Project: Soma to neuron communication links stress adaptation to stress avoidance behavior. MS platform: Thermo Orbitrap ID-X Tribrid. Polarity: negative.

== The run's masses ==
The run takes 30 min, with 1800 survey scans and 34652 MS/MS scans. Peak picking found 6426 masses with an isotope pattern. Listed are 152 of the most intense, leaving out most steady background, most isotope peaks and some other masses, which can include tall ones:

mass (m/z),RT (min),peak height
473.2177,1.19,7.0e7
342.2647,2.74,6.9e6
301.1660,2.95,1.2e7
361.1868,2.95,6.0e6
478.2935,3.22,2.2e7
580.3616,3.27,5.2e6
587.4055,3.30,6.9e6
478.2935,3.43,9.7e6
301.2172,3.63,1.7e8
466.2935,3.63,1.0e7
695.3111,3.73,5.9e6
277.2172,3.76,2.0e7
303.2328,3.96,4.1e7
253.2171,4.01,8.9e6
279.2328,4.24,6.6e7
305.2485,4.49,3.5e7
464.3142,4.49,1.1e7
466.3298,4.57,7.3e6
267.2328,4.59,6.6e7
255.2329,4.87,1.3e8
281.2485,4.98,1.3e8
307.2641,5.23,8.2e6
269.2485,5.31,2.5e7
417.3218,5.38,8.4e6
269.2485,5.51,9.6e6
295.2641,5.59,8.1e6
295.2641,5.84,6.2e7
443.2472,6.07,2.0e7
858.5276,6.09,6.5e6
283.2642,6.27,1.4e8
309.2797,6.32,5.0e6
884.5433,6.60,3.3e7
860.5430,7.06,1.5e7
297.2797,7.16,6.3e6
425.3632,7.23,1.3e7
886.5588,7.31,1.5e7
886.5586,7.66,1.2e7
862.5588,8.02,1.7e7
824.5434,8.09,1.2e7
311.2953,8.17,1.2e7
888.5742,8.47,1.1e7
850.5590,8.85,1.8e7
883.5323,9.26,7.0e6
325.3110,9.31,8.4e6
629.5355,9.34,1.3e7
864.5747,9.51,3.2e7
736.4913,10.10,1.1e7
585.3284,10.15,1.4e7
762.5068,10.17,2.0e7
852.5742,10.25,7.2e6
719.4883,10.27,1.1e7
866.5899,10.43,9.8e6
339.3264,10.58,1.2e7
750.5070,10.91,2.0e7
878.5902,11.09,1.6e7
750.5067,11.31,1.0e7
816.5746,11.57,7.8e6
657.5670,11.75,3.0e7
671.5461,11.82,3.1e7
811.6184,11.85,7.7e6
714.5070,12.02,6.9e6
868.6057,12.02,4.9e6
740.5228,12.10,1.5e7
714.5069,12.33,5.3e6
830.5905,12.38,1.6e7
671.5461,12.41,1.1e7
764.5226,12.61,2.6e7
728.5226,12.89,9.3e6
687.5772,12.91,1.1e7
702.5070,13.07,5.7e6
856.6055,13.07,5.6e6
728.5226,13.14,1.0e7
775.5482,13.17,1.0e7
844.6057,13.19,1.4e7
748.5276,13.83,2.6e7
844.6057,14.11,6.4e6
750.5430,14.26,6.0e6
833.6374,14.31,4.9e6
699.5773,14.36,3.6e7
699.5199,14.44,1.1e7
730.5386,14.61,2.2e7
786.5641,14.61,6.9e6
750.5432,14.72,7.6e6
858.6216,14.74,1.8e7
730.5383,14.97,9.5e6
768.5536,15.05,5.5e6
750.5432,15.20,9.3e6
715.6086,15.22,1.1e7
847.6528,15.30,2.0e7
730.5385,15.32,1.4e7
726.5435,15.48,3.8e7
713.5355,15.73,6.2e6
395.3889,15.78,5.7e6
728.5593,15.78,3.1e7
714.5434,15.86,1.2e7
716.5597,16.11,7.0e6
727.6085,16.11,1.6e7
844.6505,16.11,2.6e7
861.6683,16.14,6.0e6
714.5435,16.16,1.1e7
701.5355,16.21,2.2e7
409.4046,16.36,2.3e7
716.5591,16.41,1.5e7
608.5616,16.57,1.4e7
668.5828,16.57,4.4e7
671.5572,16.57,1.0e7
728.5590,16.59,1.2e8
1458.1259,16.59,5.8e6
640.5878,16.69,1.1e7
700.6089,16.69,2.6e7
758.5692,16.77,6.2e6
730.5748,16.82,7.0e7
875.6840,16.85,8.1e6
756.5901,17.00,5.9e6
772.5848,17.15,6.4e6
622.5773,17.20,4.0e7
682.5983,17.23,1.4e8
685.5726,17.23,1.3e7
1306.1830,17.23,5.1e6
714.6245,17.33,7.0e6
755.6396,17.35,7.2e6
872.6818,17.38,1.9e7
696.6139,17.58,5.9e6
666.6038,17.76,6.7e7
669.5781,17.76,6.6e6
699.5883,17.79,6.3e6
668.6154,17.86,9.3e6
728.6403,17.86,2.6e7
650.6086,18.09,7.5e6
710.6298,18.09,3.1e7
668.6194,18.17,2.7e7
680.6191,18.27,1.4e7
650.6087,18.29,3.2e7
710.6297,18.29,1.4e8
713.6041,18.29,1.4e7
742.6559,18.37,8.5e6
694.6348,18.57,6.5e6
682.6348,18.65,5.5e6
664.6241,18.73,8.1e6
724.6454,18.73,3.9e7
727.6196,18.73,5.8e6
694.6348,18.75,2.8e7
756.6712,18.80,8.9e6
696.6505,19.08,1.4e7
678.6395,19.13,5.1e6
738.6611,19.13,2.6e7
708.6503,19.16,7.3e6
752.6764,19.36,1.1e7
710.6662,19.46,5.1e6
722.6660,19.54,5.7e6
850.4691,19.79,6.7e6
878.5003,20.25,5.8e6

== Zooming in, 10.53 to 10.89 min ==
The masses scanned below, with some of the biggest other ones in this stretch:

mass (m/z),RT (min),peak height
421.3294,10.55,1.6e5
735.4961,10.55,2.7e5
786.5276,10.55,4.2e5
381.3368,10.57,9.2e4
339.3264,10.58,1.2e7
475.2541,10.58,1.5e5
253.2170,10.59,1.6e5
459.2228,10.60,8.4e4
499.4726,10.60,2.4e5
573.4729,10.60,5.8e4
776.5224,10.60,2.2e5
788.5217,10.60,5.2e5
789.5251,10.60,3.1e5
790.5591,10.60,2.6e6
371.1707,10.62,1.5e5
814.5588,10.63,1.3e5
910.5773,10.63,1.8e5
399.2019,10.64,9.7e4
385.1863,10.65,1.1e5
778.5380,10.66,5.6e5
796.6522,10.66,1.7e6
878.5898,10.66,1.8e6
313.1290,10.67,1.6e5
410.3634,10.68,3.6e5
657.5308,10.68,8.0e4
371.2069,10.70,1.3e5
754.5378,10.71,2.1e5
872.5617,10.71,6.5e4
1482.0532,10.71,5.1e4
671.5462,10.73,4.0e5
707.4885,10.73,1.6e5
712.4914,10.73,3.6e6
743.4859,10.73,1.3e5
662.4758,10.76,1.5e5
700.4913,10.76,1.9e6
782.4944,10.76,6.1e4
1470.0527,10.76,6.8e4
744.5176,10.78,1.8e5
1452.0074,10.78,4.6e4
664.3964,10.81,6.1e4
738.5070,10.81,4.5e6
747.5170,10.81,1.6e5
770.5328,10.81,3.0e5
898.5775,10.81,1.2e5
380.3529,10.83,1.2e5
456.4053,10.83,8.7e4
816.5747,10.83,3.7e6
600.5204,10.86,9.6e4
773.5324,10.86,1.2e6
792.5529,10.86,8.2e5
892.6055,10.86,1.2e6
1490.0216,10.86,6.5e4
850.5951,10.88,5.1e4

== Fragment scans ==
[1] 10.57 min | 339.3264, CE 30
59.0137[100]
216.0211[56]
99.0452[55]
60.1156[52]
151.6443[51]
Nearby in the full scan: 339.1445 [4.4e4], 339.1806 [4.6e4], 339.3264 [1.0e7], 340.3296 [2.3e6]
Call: Ion formula probably C22H43O2-. Much of the strong signal is not assigned to this ion.

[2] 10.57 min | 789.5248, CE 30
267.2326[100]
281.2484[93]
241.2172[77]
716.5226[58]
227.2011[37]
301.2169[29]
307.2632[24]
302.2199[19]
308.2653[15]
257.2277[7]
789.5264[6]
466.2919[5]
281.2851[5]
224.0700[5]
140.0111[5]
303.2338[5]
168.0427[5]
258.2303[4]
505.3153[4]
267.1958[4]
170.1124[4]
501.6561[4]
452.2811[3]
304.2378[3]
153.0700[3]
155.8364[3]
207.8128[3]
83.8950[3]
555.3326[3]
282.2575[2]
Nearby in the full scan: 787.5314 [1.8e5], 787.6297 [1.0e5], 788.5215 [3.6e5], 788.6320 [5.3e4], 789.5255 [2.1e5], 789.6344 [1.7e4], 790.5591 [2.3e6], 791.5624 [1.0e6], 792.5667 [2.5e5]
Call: Lipid PE 40:7 (C45H76NO8P, [M-H]-); chains and positions are not fixed. The selected precursor is its M+1 isotope peak.

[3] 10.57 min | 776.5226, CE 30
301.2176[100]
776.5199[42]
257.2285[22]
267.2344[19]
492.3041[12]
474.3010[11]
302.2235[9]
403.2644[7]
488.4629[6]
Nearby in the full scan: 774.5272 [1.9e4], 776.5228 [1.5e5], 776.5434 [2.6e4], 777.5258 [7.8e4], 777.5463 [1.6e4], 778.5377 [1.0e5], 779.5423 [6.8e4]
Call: Ion C44H75NO8P-, likely [M-H]- of C44H76NO8P; structure open. Likely class: Glycerophospholipids.
Peak assignments:
776.5199 C44H75NO8P- precursor
403.2644 C28H35O2-
301.2176 C20H29O2-

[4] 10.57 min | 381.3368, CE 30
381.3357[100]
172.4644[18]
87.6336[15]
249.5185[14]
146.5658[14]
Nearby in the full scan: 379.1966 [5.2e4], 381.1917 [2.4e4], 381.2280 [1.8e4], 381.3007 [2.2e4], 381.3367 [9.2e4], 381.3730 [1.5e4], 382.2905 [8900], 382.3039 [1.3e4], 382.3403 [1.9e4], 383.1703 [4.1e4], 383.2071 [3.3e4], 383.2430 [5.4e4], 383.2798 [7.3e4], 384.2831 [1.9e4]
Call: Ion formula probably C24H45O3-. This scan alone may not settle the call.

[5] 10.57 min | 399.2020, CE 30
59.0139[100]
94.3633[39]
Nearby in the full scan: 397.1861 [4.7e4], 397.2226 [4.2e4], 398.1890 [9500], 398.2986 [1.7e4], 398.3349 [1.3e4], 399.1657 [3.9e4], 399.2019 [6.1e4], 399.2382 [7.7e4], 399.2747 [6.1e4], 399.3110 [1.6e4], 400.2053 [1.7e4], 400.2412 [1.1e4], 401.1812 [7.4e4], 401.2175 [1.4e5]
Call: The ion is C20H31O8-. This scan alone may not settle the call. The spectrum may be mixed.
Peak assignments:
59.0139 C2H3O2-

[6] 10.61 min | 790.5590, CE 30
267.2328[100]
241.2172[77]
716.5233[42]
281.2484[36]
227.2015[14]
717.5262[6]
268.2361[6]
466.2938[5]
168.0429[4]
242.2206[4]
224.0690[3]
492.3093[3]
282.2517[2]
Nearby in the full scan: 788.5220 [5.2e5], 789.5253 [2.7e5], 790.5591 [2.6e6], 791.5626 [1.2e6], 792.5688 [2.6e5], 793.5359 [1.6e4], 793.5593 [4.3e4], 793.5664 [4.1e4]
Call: The fragments point to phosphatidylcholine: PC 15:0_17:1, C40H78NO8P, [M+CH3COO]-.
Peak assignments:
716.5233 C39H75NO8P- (loss of C3H6O2)
466.2938 C22H45NO7P-
281.2484 C18H33O2-
267.2328 C17H31O2-
241.2172 C15H29O2-
227.2015 C14H27O2-
168.0429 C4H11NO4P-

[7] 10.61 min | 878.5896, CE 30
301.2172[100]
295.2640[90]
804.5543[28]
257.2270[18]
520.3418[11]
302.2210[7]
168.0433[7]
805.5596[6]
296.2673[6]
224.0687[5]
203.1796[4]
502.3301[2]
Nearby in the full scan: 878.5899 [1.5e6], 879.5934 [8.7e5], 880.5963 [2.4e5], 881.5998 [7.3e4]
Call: PC 19:1_20:5, C47H82NO8P, [M+CH3COO]-; phosphatidylcholine by its class-specific fragments.
Peak assignments:
804.5543 C46H79NO8P- (loss of C3H6O2)
520.3418 C26H51NO7P-
301.2172 C20H29O2-
295.2640 C19H35O2-
257.2270 C19H29-
224.0687 C7H15NO5P-
168.0433 C4H11NO4P-

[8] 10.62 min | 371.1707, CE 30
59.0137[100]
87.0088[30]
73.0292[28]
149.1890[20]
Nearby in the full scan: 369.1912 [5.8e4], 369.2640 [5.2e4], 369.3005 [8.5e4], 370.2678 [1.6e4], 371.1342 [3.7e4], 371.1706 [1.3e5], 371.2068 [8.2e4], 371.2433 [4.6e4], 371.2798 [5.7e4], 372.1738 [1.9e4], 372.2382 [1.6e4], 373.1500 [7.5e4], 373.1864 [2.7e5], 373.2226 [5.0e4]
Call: The ion is C18H27O8-.
Peak assignments:
87.0088 C3H3O3-
73.0292 C3H5O2-
59.0137 C2H3O2-

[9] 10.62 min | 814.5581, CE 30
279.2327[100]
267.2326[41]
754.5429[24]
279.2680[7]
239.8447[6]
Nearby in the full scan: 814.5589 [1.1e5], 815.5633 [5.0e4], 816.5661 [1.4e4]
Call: Fragments are those of a phosphatidylcholine. Mass fits PC 17:1_18:2, C43H80NO8P, as [M+HCOO]-.
Peak assignments:
279.2327 C18H31O2-
267.2326 C17H31O2-

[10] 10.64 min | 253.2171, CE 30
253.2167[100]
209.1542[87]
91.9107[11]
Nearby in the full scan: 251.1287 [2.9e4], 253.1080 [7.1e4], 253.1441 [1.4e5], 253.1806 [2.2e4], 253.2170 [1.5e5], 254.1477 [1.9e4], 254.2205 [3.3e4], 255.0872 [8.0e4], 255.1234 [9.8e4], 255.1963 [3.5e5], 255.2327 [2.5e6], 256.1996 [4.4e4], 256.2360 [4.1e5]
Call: Ion C16H29O2-, likely [M-H]- of C16H30O2; structure open. This scan alone may not settle the call. The spectrum may be mixed.
Peak assignments:
253.2167 C16H29O2- precursor
209.1542 C13H21O2- (loss of C3H8)

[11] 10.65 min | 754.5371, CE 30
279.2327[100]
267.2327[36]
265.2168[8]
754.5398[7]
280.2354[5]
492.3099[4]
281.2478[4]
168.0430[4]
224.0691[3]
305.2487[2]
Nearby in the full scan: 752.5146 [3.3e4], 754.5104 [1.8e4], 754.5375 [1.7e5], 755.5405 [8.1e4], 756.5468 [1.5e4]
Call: Ion C42H77NO8P-, likely [M-H]- of C42H78NO8P; structure open. Likely class: Glycerophospholipids.
Peak assignments:
754.5398 C42H77NO8P- precursor
492.3099 C24H47NO7P-
279.2327 C18H31O2-
267.2327 C17H31O2-
265.2168 C17H29O2-

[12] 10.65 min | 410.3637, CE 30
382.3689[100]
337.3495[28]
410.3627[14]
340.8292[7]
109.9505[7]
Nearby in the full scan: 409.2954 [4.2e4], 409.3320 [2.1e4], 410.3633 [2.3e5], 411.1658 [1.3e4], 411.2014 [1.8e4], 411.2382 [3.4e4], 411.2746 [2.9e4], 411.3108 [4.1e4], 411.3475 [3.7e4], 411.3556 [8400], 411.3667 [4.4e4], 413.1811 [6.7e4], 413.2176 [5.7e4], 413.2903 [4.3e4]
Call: The ion is C25H48NO3-. Likely class: Fatty Acyls.
Peak assignments:
410.3627 C25H48NO3- precursor
382.3689 C24H48NO2- (loss of CO)

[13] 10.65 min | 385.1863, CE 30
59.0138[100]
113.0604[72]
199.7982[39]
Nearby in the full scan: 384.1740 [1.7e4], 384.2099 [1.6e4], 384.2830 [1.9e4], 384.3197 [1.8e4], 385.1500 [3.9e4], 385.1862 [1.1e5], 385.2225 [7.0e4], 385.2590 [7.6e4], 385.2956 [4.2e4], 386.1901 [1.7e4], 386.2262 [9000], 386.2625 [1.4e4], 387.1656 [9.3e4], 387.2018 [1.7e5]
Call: Ion formula probably C19H29O8-. The spectrum may be mixed.
Peak assignments:
113.0604 C6H9O2-
59.0138 C2H3O2-

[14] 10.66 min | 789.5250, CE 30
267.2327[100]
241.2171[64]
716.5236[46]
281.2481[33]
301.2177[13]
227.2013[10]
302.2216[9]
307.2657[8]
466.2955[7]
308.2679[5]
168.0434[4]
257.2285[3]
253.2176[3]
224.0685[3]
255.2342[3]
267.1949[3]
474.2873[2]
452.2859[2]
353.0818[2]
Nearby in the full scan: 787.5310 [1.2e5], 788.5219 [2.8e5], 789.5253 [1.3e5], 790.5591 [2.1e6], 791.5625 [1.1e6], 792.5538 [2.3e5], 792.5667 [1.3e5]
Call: Likely the lipid PE 40:7 (C45H76NO8P, [M-H]-). The selected precursor is its M+1 isotope peak.

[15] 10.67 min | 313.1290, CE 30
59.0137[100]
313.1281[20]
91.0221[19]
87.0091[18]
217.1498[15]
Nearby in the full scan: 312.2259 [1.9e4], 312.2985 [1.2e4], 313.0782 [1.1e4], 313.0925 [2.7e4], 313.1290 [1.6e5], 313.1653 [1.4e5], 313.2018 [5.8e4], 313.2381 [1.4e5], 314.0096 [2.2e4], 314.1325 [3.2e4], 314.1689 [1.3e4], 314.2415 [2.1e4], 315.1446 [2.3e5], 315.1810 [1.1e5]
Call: Ion formula probably C15H21O7-. This scan alone may not settle the call. The spectrum may be mixed.
Peak assignments:
313.1281 C15H21O7- precursor
87.0091 C3H3O3-
59.0137 C2H3O2-

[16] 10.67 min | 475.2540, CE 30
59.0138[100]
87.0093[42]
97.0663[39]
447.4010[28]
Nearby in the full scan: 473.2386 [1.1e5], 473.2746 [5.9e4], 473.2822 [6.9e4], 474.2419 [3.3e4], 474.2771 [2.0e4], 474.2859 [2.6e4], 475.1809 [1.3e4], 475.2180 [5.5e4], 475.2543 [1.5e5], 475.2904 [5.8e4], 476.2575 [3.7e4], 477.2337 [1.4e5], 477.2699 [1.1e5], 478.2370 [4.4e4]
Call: Ion formula probably C23H39O10-.
Peak assignments:
97.0663 C6H9O-
87.0093 C3H3O3-
59.0138 C2H3O2-

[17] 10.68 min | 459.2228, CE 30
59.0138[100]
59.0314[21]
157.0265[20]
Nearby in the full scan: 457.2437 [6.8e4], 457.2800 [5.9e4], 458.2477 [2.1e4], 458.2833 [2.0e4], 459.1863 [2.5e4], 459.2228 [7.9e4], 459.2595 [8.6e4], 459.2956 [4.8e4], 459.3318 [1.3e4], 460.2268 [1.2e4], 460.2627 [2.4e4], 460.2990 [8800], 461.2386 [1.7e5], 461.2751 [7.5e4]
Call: The ion is C22H35O10-. This scan alone may not settle the call. The spectrum may be mixed.
Peak assignments:
59.0138 C2H3O2-

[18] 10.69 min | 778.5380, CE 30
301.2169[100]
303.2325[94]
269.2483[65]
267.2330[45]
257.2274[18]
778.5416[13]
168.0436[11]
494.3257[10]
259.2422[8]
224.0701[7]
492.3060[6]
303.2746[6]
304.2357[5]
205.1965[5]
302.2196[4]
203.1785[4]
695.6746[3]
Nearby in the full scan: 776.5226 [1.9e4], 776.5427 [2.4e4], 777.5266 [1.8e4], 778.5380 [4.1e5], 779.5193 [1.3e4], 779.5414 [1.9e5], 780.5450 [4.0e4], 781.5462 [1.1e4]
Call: The ion is C44H77NO8P-. Likely class: Glycerophospholipids.
Peak assignments:
778.5416 C44H77NO8P- precursor
494.3257 C24H49NO7P-
303.2325 C20H31O2-
301.2169 C20H29O2-
269.2483 C17H33O2-
267.2330 C17H31O2-
259.2422 C19H31-
257.2274 C19H29-
224.0701 C7H15NO5P-
205.1965 C15H25-
168.0436 C4H11NO4P-

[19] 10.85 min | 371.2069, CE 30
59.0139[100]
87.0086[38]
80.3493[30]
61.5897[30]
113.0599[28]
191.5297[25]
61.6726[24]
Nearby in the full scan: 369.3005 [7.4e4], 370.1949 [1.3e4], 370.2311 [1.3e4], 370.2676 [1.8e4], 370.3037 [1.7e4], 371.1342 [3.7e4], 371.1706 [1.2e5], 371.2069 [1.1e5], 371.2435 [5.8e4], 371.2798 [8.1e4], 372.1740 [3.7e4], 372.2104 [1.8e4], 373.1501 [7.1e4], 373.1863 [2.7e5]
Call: The ion is C19H31O7-. This scan alone may not settle the call. The spectrum may be mixed.
Peak assignments:
113.0599 C6H9O2-
87.0086 C3H3O3-
59.0139 C2H3O2-

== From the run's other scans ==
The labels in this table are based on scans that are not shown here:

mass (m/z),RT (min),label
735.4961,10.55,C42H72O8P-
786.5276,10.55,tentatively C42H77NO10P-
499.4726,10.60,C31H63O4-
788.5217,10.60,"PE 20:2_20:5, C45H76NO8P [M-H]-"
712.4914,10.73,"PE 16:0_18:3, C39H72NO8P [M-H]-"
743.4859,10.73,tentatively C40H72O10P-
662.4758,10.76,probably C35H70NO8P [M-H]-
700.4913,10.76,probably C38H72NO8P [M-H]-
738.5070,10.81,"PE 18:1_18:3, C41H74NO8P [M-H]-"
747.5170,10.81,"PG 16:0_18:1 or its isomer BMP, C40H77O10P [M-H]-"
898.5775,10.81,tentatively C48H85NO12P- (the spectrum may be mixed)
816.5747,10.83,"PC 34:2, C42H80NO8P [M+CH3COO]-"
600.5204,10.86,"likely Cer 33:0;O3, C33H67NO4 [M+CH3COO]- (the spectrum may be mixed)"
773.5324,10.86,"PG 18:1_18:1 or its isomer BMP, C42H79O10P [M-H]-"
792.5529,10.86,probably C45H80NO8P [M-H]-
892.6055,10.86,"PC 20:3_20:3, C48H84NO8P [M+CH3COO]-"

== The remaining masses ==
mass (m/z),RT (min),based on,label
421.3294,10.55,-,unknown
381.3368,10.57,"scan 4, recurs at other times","tentatively C24H45O3- (perhaps background, or a peak's tail)"
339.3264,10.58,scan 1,tentatively C22H43O2- (the spectrum may be mixed)
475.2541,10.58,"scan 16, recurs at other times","tentatively C23H39O10- (perhaps background, or a peak's tail)"
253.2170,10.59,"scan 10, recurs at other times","probably C16H30O2 [M-H]- (the spectrum may be mixed) (perhaps background, or a peak's tail)"
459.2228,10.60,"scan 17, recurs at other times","probably C22H35O10- (the spectrum may be mixed) (perhaps background, or a peak's tail)"
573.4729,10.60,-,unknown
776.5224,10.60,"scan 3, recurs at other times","probably C44H76NO8P [M-H]- (perhaps background, or a peak's tail)"
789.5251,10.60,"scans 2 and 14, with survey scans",probably an isotope peak of 788.5217
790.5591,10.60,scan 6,"PC 15:0_17:1, C40H78NO8P [M+CH3COO]-"
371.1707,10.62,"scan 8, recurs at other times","C18H27O8- (perhaps background, or a peak's tail)"
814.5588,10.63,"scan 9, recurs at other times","PC 17:1_18:2, C43H80NO8P [M+HCOO]- (perhaps background, or a peak's tail)"
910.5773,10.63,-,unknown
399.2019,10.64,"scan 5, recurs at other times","probably C20H31O8- (the spectrum may be mixed) (perhaps background, or a peak's tail)"
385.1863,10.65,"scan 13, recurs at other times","tentatively C19H29O8- (the spectrum may be mixed) (perhaps background, or a peak's tail)"
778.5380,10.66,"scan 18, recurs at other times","C44H77NO8P- (perhaps background, or a peak's tail)"
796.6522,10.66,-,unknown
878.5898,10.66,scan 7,"PC 19:1_20:5, C47H82NO8P [M+CH3COO]-"
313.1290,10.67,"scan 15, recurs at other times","tentatively C15H21O7- (the spectrum may be mixed) (perhaps background, or a peak's tail)"
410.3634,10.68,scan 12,C25H48NO3-
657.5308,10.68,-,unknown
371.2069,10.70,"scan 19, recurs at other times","probably C19H31O7- (the spectrum may be mixed) (perhaps background, or a peak's tail)"
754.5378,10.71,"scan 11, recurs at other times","probably C42H78NO8P [M-H]- (perhaps background, or a peak's tail)"
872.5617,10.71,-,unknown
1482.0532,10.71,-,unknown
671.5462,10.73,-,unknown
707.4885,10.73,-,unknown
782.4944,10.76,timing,probably [M-H+CH3COONa]- of the molecule that gives 700.4913 (C38H72NO8P)
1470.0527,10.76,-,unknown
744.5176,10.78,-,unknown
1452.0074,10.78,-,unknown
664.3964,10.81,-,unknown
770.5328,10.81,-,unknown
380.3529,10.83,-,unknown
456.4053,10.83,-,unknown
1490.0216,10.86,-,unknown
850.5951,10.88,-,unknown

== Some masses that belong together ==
- At 10.76 min, 2 masses probably come from one molecule, C38H72NO8P: 700.4913 [M-H]- and 782.4944 [M-H+CH3COONa]-.